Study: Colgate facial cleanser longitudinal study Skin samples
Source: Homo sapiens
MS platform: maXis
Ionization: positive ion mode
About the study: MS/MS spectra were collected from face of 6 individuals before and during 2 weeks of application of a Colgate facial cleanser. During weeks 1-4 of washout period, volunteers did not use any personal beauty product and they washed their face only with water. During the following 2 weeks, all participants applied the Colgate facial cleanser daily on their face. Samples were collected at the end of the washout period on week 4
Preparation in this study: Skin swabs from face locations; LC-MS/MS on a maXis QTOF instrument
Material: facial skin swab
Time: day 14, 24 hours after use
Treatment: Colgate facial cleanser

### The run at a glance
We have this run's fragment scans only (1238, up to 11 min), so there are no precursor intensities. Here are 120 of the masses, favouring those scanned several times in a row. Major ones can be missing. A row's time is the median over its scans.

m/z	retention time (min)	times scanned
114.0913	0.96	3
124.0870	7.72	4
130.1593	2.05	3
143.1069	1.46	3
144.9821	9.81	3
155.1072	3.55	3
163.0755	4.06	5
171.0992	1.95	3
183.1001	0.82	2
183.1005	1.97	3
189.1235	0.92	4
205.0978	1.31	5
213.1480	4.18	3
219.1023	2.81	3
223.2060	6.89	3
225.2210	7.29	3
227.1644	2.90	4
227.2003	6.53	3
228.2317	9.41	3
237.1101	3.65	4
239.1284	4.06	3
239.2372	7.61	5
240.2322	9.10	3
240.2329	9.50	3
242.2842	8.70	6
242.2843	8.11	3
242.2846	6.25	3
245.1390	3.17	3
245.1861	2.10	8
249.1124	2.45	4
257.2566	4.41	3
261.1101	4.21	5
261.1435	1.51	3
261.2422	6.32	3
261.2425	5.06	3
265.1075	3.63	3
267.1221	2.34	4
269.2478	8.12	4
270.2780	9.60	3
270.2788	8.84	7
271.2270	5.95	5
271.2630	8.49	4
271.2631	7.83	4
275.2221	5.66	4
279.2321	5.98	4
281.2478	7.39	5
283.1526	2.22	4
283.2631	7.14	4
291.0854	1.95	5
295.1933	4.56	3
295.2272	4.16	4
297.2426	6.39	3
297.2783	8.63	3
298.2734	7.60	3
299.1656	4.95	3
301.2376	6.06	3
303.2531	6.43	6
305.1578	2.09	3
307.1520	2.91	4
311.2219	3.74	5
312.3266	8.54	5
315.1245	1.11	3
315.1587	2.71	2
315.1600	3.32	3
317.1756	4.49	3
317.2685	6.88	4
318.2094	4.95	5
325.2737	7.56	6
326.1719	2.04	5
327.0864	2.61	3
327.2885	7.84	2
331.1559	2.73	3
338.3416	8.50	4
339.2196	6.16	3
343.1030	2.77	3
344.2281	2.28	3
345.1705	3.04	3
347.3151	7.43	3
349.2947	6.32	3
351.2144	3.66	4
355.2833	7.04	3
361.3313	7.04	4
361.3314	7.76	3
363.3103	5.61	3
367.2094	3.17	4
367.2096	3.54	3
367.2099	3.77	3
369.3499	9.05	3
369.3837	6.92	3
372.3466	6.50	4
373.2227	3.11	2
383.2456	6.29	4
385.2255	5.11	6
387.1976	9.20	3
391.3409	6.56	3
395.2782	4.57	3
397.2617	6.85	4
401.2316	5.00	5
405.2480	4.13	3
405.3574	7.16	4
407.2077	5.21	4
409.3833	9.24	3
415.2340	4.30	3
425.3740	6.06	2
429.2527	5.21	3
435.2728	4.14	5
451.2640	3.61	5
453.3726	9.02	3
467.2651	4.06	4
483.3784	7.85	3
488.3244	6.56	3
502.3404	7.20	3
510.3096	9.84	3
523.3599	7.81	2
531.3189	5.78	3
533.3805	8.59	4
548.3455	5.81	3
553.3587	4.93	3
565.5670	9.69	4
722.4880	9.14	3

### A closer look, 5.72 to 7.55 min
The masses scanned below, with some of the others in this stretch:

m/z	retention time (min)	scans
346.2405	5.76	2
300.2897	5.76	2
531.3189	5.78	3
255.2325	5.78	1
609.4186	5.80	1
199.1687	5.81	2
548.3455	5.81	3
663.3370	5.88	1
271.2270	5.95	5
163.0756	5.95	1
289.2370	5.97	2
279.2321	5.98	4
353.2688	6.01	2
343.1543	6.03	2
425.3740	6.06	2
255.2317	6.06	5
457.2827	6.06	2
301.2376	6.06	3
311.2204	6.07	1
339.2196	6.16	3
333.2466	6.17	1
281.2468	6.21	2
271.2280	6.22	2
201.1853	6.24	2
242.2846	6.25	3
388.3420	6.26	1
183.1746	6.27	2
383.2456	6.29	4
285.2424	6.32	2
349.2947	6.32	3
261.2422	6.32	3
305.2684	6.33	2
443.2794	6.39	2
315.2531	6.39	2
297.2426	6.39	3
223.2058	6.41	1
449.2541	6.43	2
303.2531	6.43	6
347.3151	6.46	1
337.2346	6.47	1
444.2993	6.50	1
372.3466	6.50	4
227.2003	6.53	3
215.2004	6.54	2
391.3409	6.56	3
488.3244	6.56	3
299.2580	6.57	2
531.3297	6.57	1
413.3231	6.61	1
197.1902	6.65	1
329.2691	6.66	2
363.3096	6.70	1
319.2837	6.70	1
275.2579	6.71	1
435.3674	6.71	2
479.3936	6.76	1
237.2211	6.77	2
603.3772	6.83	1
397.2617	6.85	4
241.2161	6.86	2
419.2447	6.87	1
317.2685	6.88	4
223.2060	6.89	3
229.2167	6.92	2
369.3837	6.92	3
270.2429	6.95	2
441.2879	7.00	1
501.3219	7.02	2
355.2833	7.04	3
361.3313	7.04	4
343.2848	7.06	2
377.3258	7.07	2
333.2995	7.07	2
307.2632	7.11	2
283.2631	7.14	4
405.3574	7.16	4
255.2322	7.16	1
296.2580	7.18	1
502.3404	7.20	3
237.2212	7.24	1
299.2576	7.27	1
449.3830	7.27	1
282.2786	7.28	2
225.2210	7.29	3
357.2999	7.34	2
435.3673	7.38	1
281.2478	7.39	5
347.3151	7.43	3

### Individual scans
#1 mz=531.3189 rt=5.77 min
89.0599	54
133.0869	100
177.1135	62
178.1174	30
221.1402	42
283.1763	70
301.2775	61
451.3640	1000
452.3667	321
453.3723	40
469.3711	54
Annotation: Ion formula probably C24H51O10S+. This ion alone may not settle the call.
Assigned peaks:
m/z 451.3640 C24H51O7+
m/z 283.1763 C12H27O7+
m/z 133.0869 C6H13O3+
m/z 89.0599 C4H9O2+

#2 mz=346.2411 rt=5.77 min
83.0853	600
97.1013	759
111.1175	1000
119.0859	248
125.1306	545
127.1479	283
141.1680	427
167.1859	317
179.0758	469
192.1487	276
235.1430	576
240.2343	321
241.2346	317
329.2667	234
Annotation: Ion formula probably C18H36NO3S+.

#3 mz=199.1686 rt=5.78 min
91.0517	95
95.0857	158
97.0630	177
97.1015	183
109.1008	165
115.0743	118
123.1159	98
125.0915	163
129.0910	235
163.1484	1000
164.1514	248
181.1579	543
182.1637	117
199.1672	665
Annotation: C12H23O2+; most likely C12H22O2 as [M+H]+. No structure assigned. Class: Lactones.
Ranked candidates for C12H22O2 [M+H]+:
5-Dodecanolide, CCCCCCCC1CCCC(=O)O1 0.11
7-Hexyloxepan-2-one, CCCCCCC1CCCCC(=O)O1 0.11
8-pentyloxocan-2-one, CCCCCC1CCCCCC(=O)O1 0.05
gamma-Dodecalactone, CCCCCCCCC1CCC(=O)O1 0.04
other 0.69
Assigned peaks:
m/z 199.1672 precursor
m/z 181.1579 C12H21O+
m/z 163.1484 C12H19+
m/z 129.0910 C7H13O2+
m/z 123.1159 C9H15+
m/z 115.0743 C6H11O2+
m/z 109.1008 C8H13+
m/z 97.1015 C7H13+
m/z 95.0857 C7H11+

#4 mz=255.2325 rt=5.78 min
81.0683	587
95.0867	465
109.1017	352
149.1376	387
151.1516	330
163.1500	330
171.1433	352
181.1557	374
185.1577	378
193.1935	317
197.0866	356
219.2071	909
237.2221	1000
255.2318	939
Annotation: Composition C16H31O2+; not identified further. Much of the strong signal is not assigned to this ion.

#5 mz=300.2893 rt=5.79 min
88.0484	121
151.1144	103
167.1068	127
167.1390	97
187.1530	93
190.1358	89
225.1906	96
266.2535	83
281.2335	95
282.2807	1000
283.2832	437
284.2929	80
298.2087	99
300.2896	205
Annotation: C18H38NO2+; most likely C18H37NO2 as [M+H]+. No structure assigned.
Assigned peaks:
m/z 300.2896 precursor
m/z 282.2807 C18H36NO+

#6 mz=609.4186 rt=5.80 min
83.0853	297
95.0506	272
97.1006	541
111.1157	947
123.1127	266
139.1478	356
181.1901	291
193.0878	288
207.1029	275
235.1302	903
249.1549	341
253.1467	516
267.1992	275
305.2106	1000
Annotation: The ion at 305.2106 would be the monomer if this is a proton-bound dimer. Low-mass fragments fit 139.1478 C10H19+, 111.1157 C8H15+, 97.1006 C7H13+, 83.0853 C6H11+. No formula scored well. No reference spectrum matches.

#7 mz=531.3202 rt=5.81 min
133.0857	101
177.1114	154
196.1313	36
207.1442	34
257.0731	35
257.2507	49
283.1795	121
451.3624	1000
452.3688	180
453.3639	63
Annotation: Tentatively CCCCCCCCCCCCOCCOCCOCCOCCOCCOCCOS(=O)(=O)O or a related isomer (C24H50O10S, [M+H]+). Class: Organic sulfuric acids and derivatives.
Assigned peaks:
m/z 451.3624 C24H51O7+
m/z 177.1114 C8H17O4+
m/z 133.0857 C6H13O3+

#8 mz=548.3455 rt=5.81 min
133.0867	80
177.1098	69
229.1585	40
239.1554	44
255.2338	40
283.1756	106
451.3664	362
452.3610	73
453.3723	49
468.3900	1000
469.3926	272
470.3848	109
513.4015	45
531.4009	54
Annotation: Elutes with scan 7, and the two masses fit one molecule, C24H50O10S, as [M+H]+ there and [M+NH4]+ here. The ion is then C24H54NO10S+.

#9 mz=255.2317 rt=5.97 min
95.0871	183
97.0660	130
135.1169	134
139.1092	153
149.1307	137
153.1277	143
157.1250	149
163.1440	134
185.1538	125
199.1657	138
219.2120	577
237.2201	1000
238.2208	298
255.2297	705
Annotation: Composition C16H31O2+; not identified further.
Assigned peaks:
m/z 255.2297 precursor
m/z 237.2201 C16H29O+
m/z 219.2120 C16H27+
m/z 185.1538 C11H21O2+
m/z 153.1277 C10H17O+
m/z 135.1169 C10H15+
m/z 97.0660 C6H9O+

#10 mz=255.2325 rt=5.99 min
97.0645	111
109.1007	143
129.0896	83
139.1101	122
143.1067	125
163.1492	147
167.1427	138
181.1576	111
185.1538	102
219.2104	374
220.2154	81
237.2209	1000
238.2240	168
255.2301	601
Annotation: Composition C16H31O2+; not identified further.
Assigned peaks:
m/z 255.2301 precursor
m/z 237.2209 C16H29O+
m/z 219.2104 C16H27+
m/z 185.1538 C11H21O2+
m/z 181.1576 C12H21O+
m/z 167.1427 C11H19O+
m/z 143.1067 C8H15O2+
m/z 129.0896 C7H13O2+
m/z 109.1007 C8H13+
m/z 97.0645 C6H9O+

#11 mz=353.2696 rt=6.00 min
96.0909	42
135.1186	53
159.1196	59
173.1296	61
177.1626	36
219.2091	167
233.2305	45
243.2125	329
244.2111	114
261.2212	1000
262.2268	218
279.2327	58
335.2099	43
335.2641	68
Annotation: C21H37O4+; most likely C21H36O4 as [M+H]+. No structure assigned.
Assigned peaks:
m/z 279.2327 C18H31O2+
m/z 261.2212 C18H29O+
m/z 219.2091 C16H27+

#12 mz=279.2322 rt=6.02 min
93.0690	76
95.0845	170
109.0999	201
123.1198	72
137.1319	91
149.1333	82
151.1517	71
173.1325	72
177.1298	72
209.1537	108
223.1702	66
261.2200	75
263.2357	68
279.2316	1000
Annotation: Composition C18H31O2+; not identified further.
Assigned peaks:
m/z 279.2316 precursor
m/z 261.2200 C18H29O+
m/z 223.1702 C14H23O2+
m/z 209.1537 C13H21O2+
m/z 149.1333 C11H17+
m/z 137.1319 C10H17+
m/z 109.0999 C8H13+
m/z 95.0845 C7H11+
m/z 93.0690 C7H9+

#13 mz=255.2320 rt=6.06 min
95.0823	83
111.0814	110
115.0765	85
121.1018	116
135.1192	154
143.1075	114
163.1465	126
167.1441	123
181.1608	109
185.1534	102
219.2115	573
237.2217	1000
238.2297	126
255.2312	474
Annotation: [M+H]+ of FA 16:1, C16H30O2.
Assigned peaks:
m/z 255.2312 precursor
m/z 237.2217 C16H29O+
m/z 219.2115 C16H27+
m/z 185.1534 C11H21O2+
m/z 167.1441 C11H19O+
m/z 143.1075 C8H15O2+
m/z 121.1018 C9H13+
m/z 115.0765 C6H11O2+
m/z 111.0814 C7H11O+

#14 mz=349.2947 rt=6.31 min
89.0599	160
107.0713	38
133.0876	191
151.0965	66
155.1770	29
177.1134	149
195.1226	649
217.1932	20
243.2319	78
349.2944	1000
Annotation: C19H41O5+; most likely C19H40O5 as [M+H]+. No structure assigned. Class: Organooxygen compounds.
Ranked candidates for C19H40O5 [M+H]+:
2-[2-[2-(2-undecoxyethoxy)ethoxy]ethoxy]ethanol, CCCCCCCCCCCOCCOCCOCCOCCO 0.07
2-[2-[2-(2-undecan-2-yloxyethoxy)ethoxy]ethoxy]ethanol, CCCCCCCCCC(C)OCCOCCOCCOCCO 0.06
other 0.87
Assigned peaks:
m/z 349.2944 precursor
m/z 243.2319 C15H31O2+
m/z 195.1226 C8H19O5+
m/z 151.0965 C6H15O4+
m/z 107.0713 C4H11O3+

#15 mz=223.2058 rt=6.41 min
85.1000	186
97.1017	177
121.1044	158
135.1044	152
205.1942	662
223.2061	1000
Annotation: Composition C15H27O+; not identified further.
Assigned peaks:
m/z 223.2061 precursor
m/z 205.1942 C15H25+
m/z 97.1017 C7H13+
m/z 85.1000 C6H13+

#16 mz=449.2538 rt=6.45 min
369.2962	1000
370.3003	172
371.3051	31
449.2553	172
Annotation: [M+Na]+ of C20H42O7S; probably 2-[2-(2-tetradecoxyethoxy)ethoxy]ethyl hydrogen sulfate, CCCCCCCCCCCCCCOCCOCCOCCOS(=O)(=O)O or a near isomer. Class: Organic sulfuric acids and derivatives.
Assigned peaks:
m/z 449.2553 precursor
m/z 369.2962 C20H42NaO4+

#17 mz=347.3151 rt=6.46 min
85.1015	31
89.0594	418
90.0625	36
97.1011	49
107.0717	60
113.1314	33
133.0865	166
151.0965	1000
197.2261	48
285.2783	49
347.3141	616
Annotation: Composition C20H43O4+; not identified further. Class: Organooxygen compounds.
Assigned peaks:
m/z 347.3141 precursor
m/z 285.2783 C18H37O2+
m/z 197.2261 C14H29+
m/z 151.0965 C6H15O4+
m/z 97.1011 C7H13+

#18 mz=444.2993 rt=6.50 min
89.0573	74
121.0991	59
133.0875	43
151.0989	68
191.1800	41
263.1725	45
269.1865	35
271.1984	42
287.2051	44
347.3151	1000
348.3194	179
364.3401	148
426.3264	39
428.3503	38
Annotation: Elutes with scan 16, and the two masses fit one molecule, C20H42O7S, as [M+Na]+ there and [M+NH4]+ here. That would make the ion C20H46NO7S+.
Ranked candidates for C20H42O7S [M+NH4]+:
2-[2-(2-tetradecoxyethoxy)ethoxy]ethyl hydrogen sulfate, CCCCCCCCCCCCCCOCCOCCOCCOS(=O)(=O)O 0.50
other 0.50
Assigned peaks:
m/z 347.3151 C20H43O4+
m/z 191.1800 C14H23+

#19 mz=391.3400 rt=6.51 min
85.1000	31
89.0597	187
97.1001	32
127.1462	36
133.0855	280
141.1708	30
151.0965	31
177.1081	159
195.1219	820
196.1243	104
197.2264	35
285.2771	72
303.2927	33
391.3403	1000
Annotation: C22H47O5+; most likely C22H46O5 as [M+H]+. No structure assigned. Class: Organooxygen compounds.
Ranked candidates for C22H46O5 [M+H]+:
2-[2-[2-(2-tetradecoxyethoxy)ethoxy]ethoxy]ethanol, CCCCCCCCCCCCCCOCCOCCOCCOCCO 0.48
other 0.52
Assigned peaks:
m/z 391.3403 precursor
m/z 285.2771 C18H37O2+
m/z 197.2264 C14H29+
m/z 195.1219 C8H19O5+

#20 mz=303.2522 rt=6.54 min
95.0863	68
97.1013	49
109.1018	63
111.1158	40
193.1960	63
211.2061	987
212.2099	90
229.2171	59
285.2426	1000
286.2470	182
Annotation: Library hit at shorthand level: MG 14:0 | C17H34O4 | [M+H]+. Belongs to monoacylglycerol.
Assigned peaks:
m/z 285.2426 C17H33O3+
m/z 229.2171 C14H29O2+
m/z 211.2061 C14H27O+
m/z 193.1960 C14H25+
m/z 111.1158 C8H15+
m/z 109.1018 C8H13+
m/z 97.1013 C7H13+
m/z 95.0863 C7H11+

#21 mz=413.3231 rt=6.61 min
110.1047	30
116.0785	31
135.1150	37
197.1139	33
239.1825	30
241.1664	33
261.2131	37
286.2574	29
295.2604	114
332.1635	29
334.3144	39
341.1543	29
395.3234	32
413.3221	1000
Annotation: Comes out with scan 19, and the two masses fit one molecule, C22H46O5, as [M+H]+ there and [M+Na]+ here. That would make the ion C22H46NaO5+.

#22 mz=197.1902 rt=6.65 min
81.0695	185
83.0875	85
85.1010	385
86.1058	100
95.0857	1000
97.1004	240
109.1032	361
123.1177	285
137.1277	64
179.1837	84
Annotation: Composition C13H25O+; not identified further.
Assigned peaks:
m/z 123.1177 C9H15+
m/z 97.1004 C7H13+
m/z 95.0857 C7H11+
m/z 85.1010 C6H13+
m/z 81.0695 C6H9+

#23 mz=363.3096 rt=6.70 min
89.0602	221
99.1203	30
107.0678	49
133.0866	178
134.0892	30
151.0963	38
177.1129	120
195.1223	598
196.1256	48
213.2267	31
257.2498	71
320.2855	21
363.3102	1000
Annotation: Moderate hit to 3,6,9,12-Tetraoxatetracosan-1-ol, CCCCCCCCCCCCOCCOCCOCCOCCO; C20H42O5 as [M+H]+. The formula is firmer than the structure. Branching and double-bond position are not determined by this spectrum.
Assigned peaks:
m/z 363.3102 precursor
m/z 195.1223 C8H19O5+
m/z 151.0963 C6H15O4+

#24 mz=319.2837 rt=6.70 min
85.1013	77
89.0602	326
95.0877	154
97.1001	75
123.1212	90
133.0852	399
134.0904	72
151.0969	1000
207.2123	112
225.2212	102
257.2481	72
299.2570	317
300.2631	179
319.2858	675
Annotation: C18H39O4+; most likely C18H38O4 as [M+H]+. No structure assigned. Class: Organooxygen compounds.
Assigned peaks:
m/z 319.2858 precursor
m/z 257.2481 C16H33O2+
m/z 225.2212 C15H29O+
m/z 151.0969 C6H15O4+
m/z 97.1001 C7H13+
m/z 85.1013 C6H13+

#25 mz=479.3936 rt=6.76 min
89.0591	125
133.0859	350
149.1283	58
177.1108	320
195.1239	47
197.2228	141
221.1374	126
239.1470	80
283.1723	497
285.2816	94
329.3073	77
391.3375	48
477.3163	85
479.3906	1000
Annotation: C26H55O7+; most likely C26H54O7 as [M+H]+. No structure assigned. Class: Organooxygen compounds.
Ranked candidates for C26H54O7 [M+H]+:
3,6,9,12,15,18-Hexaoxadotriacontan-1-ol, CCCCCCCCCCCCCCOCCOCCOCCOCCOCCOCCO 0.47
other 0.53
Assigned peaks:
m/z 479.3906 precursor
m/z 329.3073 C20H41O3+
m/z 283.1723 C12H27O7+
m/z 239.1470 C10H23O6+
m/z 195.1239 C8H19O5+

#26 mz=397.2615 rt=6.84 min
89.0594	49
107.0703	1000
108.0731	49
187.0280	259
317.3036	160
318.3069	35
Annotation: Tentatively 2-(2-pentadecoxyethoxy)ethyl hydrogen sulfate, CCCCCCCCCCCCCCCOCCOCCOS(=O)(=O)O or a related isomer (C19H40O6S, [M+H]+).
Assigned peaks:
m/z 317.3036 C19H41O3+
m/z 187.0280 C4H11O6S+
m/z 107.0703 C4H11O3+
m/z 89.0594 C4H9O2+

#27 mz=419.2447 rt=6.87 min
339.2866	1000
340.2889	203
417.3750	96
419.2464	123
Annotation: Appears at about the same time as scan 26, and together they fit one molecule, C19H40O6S, as [M+H]+ there and [M+Na]+ here. That would make the ion C19H40NaO6S+.
Ranked candidates for C19H40O6S [M+Na]+:
2-(2-pentadecoxyethoxy)ethyl hydrogen sulfate, CCCCCCCCCCCCCCCOCCOCCOS(=O)(=O)O 0.20
1,3-bis(2-ethylhexoxy)propan-2-yl hydrogen sulfate, CCCCC(CC)COCC(COCC(CC)CCCC)OS(=O)(=O)O 0.07
[(2R)-3-hexadecoxy-2-hydroxypropyl] hydrogen sulfate, CCCCCCCCCCCCCCCCOCC(O)COS(=O)(=O)O 0.06
1,3-bis(6-methylheptoxy)propan-2-yl hydrogen sulfate, CC(C)CCCCCOCC(COCCCCCC(C)C)OS(=O)(=O)O 0.05
other 0.62
Assigned peaks:
m/z 419.2464 precursor
m/z 339.2866 C19H40NaO3+

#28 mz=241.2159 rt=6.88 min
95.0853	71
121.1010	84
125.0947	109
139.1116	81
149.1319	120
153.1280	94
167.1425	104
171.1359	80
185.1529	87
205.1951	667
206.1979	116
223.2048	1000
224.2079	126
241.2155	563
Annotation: C15H29O2+; most likely C15H28O2 as [M+H]+. No structure assigned.
Assigned peaks:
m/z 241.2155 precursor
m/z 223.2048 C15H27O+
m/z 205.1951 C15H25+
m/z 185.1529 C11H21O2+
m/z 167.1425 C11H19O+
m/z 153.1280 C10H17O+
m/z 139.1116 C9H15O+
m/z 125.0947 C8H13O+
m/z 121.1010 C9H13+
m/z 95.0853 C7H11+

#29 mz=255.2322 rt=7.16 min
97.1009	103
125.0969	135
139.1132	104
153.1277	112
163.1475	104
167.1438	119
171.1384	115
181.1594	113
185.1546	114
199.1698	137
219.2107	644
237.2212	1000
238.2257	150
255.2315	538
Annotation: Composition C16H31O2+; not identified further.
Assigned peaks:
m/z 255.2315 precursor
m/z 237.2212 C16H29O+
m/z 219.2107 C16H27+
m/z 199.1698 C12H23O2+
m/z 185.1546 C11H21O2+
m/z 181.1594 C12H21O+
m/z 171.1384 C10H19O2+
m/z 167.1438 C11H19O+
m/z 153.1277 C10H17O+
m/z 125.0969 C8H13O+
m/z 97.1009 C7H13+

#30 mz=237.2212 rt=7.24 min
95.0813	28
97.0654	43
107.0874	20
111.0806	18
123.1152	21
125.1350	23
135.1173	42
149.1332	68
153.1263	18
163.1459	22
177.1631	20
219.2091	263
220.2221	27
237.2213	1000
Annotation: Composition C16H29O+; not identified further.
Assigned peaks:
m/z 237.2213 precursor
m/z 219.2091 C16H27+
m/z 177.1631 C13H21+
m/z 153.1263 C10H17O+
m/z 149.1332 C11H17+
m/z 135.1173 C10H15+
m/z 111.0806 C7H11O+
m/z 97.0654 C6H9O+

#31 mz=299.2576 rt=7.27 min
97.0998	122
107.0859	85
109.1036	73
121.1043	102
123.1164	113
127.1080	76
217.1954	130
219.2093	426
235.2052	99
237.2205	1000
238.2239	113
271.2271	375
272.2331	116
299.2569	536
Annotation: Composition C18H35O3+; not identified further.
Assigned peaks:
m/z 299.2569 precursor
m/z 271.2271 C16H31O3+
m/z 237.2205 C16H29O+
m/z 235.2052 C16H27O+
m/z 219.2093 C16H27+
m/z 217.1954 C16H25+
m/z 123.1164 C9H15+
m/z 107.0859 C8H11+
m/z 97.0998 C7H13+

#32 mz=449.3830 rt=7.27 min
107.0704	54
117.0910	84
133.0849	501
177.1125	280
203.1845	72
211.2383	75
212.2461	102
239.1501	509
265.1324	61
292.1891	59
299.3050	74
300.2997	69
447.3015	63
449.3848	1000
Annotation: C25H53O6+; most likely C25H52O6 as [M+H]+. No structure assigned. Class: Organooxygen compounds.
Ranked candidates for C25H52O6 [M+H]+:
CCCCCCCCCCCCCCCOCCOCCOCCOCCOCCO 0.38
CCCCCCCCCCOCCOCCOCCOCCOCCOCCCCC 0.08
CCCCCCCCOCCOCCOCCOCCOCCOCCCCCCC 0.06
other 0.48
Assigned peaks:
m/z 449.3848 precursor
m/z 239.1501 C10H23O6+
m/z 117.0910 C6H13O2+
m/z 107.0704 C4H11O3+

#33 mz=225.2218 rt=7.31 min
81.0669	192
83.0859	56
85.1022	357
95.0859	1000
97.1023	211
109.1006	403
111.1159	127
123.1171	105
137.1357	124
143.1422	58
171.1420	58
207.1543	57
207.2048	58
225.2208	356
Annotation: Composition C15H29O+; not identified further.
Assigned peaks:
m/z 225.2208 precursor
m/z 143.1422 C9H19O+
m/z 123.1171 C9H15+
m/z 111.1159 C8H15+
m/z 109.1006 C8H13+
m/z 97.1023 C7H13+
m/z 95.0859 C7H11+
m/z 85.1022 C6H13+
m/z 83.0859 C6H11+

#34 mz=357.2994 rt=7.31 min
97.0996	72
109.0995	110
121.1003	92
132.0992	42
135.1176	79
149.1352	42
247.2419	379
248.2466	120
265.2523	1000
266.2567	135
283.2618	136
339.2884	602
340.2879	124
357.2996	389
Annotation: C21H41O4+; most likely C21H40O4 as [M+H]+. No structure assigned. Class: Glycerolipids.
Assigned peaks:
m/z 357.2996 precursor
m/z 339.2884 C21H39O3+
m/z 283.2618 C18H35O2+
m/z 265.2523 C18H33O+
m/z 247.2419 C18H31+
m/z 135.1176 C10H15+
m/z 121.1003 C9H13+

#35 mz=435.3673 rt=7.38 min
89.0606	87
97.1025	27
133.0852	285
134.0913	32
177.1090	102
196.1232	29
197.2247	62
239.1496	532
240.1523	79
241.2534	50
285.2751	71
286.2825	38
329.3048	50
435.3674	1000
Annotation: C24H51O6+; most likely C24H50O6 as [M+H]+. No structure assigned. Class: Organooxygen compounds.
Ranked candidates for C24H50O6 [M+H]+:
CCCCCCCCCCCCCCOCCOCCOCCOCCOCCO 0.47
other 0.53
Assigned peaks:
m/z 435.3674 precursor
m/z 329.3048 C20H41O3+
m/z 241.2534 C16H33O+
m/z 239.1496 C10H23O6+
m/z 197.2247 C14H29+

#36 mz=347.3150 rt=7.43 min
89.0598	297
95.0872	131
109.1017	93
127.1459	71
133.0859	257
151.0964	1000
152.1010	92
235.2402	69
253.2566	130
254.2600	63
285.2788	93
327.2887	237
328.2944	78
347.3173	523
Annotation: C20H43O4+; most likely C20H42O4 as [M+H]+. No structure assigned. Class: Organooxygen compounds.
Ranked candidates for C20H42O4 [M+H]+:
2-[2-(2-tetradecoxyethoxy)ethoxy]ethanol, CCCCCCCCCCCCCCOCCOCCOCCO 0.60
other 0.40
Assigned peaks:
m/z 347.3173 precursor
m/z 285.2788 C18H37O2+
m/z 235.2402 C17H31+
m/z 151.0964 C6H15O4+
m/z 109.1017 C8H13+

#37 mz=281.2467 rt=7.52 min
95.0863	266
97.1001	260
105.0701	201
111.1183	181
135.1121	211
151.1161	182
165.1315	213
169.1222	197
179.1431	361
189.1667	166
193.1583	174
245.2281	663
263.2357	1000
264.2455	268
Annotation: Composition C18H33O2+; not identified further.
Assigned peaks:
m/z 263.2357 C18H31O+
m/z 193.1583 C13H21O+
m/z 179.1431 C12H19O+
m/z 169.1222 C10H17O2+
m/z 105.0701 C8H9+
m/z 97.1001 C7H13+
m/z 95.0863 C7H11+

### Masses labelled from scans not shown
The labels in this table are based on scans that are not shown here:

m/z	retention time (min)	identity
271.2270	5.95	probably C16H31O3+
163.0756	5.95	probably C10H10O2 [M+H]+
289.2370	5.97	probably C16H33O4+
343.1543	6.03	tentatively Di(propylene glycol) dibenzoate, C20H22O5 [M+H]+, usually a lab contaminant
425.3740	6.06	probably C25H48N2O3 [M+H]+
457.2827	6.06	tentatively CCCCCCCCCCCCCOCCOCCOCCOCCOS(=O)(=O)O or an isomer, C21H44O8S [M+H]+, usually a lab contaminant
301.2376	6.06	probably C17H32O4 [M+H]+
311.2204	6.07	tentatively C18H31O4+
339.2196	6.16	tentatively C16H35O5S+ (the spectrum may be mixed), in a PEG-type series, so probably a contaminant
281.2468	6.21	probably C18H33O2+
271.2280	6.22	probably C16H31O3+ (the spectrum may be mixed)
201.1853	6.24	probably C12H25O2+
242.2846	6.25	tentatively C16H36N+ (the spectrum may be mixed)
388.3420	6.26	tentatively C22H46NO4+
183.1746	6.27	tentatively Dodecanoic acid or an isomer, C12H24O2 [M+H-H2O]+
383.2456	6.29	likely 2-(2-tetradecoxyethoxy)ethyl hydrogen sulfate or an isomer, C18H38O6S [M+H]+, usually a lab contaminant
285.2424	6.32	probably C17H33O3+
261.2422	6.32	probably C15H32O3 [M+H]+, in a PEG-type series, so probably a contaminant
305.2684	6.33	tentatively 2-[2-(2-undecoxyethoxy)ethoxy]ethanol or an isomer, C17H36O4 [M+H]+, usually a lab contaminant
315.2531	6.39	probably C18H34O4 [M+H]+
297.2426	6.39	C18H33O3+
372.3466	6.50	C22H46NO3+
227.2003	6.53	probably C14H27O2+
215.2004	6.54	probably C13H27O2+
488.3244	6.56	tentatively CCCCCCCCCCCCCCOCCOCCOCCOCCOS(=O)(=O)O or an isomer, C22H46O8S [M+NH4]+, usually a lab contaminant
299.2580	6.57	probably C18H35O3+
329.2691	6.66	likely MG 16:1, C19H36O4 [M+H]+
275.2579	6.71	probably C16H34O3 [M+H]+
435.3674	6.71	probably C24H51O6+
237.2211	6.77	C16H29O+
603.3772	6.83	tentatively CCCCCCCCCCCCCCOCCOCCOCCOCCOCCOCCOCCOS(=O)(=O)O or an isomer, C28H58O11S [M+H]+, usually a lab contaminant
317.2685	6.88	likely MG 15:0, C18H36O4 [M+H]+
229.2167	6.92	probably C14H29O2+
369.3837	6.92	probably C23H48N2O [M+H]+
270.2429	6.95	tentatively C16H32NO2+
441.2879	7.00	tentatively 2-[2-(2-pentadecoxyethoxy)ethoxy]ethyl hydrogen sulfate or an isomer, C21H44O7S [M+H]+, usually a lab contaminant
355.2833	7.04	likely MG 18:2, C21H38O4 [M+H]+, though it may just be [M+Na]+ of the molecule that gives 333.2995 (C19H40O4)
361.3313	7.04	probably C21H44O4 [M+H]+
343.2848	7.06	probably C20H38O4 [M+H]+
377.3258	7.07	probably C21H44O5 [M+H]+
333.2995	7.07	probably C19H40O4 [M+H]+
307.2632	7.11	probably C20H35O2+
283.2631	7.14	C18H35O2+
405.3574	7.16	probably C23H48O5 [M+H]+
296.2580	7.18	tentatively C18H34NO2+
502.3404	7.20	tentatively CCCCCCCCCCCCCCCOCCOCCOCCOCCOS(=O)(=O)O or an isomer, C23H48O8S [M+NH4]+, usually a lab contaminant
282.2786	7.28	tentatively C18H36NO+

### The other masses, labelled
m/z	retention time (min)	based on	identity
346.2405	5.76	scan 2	tentatively C18H36NO3S+
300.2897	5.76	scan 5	probably C18H37NO2 [M+H]+
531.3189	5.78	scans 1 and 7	tentatively CCCCCCCCCCCCOCCOCCOCCOCCOCCOCCOS(=O)(=O)O or an isomer, C24H50O10S [M+H]+, usually a lab contaminant
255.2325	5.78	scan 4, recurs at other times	probably C16H31O2+ (the spectrum may be mixed) (perhaps background, or a peak's tail)
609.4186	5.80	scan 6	unassigned
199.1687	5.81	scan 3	probably C12H22O2 [M+H]+
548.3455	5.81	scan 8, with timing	probably [M+NH4]+ of the molecule that gives 531.3189 (tentatively CCCCCCCCCCCCOCCOCCOCCOCCOCCOCCOS(=O)(=O)O or an isomer), usually a lab contaminant
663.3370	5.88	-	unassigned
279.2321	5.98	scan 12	C18H31O2+
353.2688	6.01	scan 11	probably C21H36O4 [M+H]+
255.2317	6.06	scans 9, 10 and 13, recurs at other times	FA 16:1, C16H30O2 [M+H]+ (perhaps background, or a peak's tail)
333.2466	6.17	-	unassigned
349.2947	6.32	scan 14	probably C19H40O5 [M+H]+, in a PEG-type series, so probably a contaminant
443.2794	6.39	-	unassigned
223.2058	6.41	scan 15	C15H27O+
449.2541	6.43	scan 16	likely 2-[2-(2-tetradecoxyethoxy)ethoxy]ethyl hydrogen sulfate or an isomer, C20H42O7S [M+Na]+, usually a lab contaminant
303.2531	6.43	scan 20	putatively MG 14:0, C17H34O4 [M+H]+
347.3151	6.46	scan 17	C20H43O4+
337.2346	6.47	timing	probably [M+Na]+ of the molecule that gives 315.2531 (C18H34O4)
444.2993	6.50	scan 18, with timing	probably [M+NH4]+ of the molecule that gives 449.2541 (C20H42O7S), usually a lab contaminant
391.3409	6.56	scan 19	probably C22H46O5 [M+H]+
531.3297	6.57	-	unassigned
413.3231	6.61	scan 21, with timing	probably [M+Na]+ of the molecule that gives 391.3409 (C22H46O5)
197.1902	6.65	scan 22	C13H25O+
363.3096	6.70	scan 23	tentatively 3,6,9,12-Tetraoxatetracosan-1-ol or an isomer, C20H42O5 [M+H]+, usually a lab contaminant
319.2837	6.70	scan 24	probably C18H38O4 [M+H]+
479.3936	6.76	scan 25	probably C26H54O7 [M+H]+
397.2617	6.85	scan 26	tentatively 2-(2-pentadecoxyethoxy)ethyl hydrogen sulfate or an isomer, C19H40O6S [M+H]+, usually a lab contaminant
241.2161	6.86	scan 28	probably C15H28O2 [M+H]+
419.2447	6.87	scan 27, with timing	probably [M+Na]+ of the molecule that gives 397.2617 (C19H40O6S), usually a lab contaminant
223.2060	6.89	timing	probably [M+H-H2O]+ of the molecule that gives 241.2161 (C15H28O2)
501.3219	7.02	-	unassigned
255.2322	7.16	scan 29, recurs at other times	C16H31O2+ (perhaps background, or a peak's tail)
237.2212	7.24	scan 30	C16H29O+
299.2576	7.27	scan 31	C18H35O3+
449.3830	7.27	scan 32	probably C25H52O6 [M+H]+
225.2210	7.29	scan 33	C15H29O+
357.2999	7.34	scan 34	probably C21H40O4 [M+H]+
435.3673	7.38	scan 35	probably C24H50O6 [M+H]+
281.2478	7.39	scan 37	C18H33O2+
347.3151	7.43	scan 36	probably C20H42O4 [M+H]+

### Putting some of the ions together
- At 5.78 min, 2 masses probably come from one molecule, tentatively CCCCCCCCCCCCOCCOCCOCCOCCOCCOCCOS(=O)(=O)O or an isomer (C24H50O10S), usually a lab contaminant: 531.3189 [M+H]+ and 548.3455 [M+NH4]+.
- At 6.39 min, 2 masses probably come from one molecule, C18H34O4: 315.2531 [M+H]+ and 337.2346 [M+Na]+.
- At 6.43 min, 2 masses probably come from one molecule, likely 2-[2-(2-tetradecoxyethoxy)ethoxy]ethyl hydrogen sulfate or an isomer (C20H42O7S), usually a lab contaminant: 449.2541 [M+Na]+ and 444.2993 [M+NH4]+.
- At 6.56 min, 2 masses probably come from one molecule, C22H46O5: 391.3409 [M+H]+ and 413.3231 [M+Na]+.
- At 6.85 min, 2 masses probably come from one molecule, tentatively 2-(2-pentadecoxyethoxy)ethyl hydrogen sulfate or an isomer (C19H40O6S), usually a lab contaminant: 397.2617 [M+H]+ and 419.2447 [M+Na]+.
- At 6.86 min, 2 masses probably come from one molecule, C15H28O2: 241.2161 [M+H]+ and 223.2060 [M+H-H2O]+.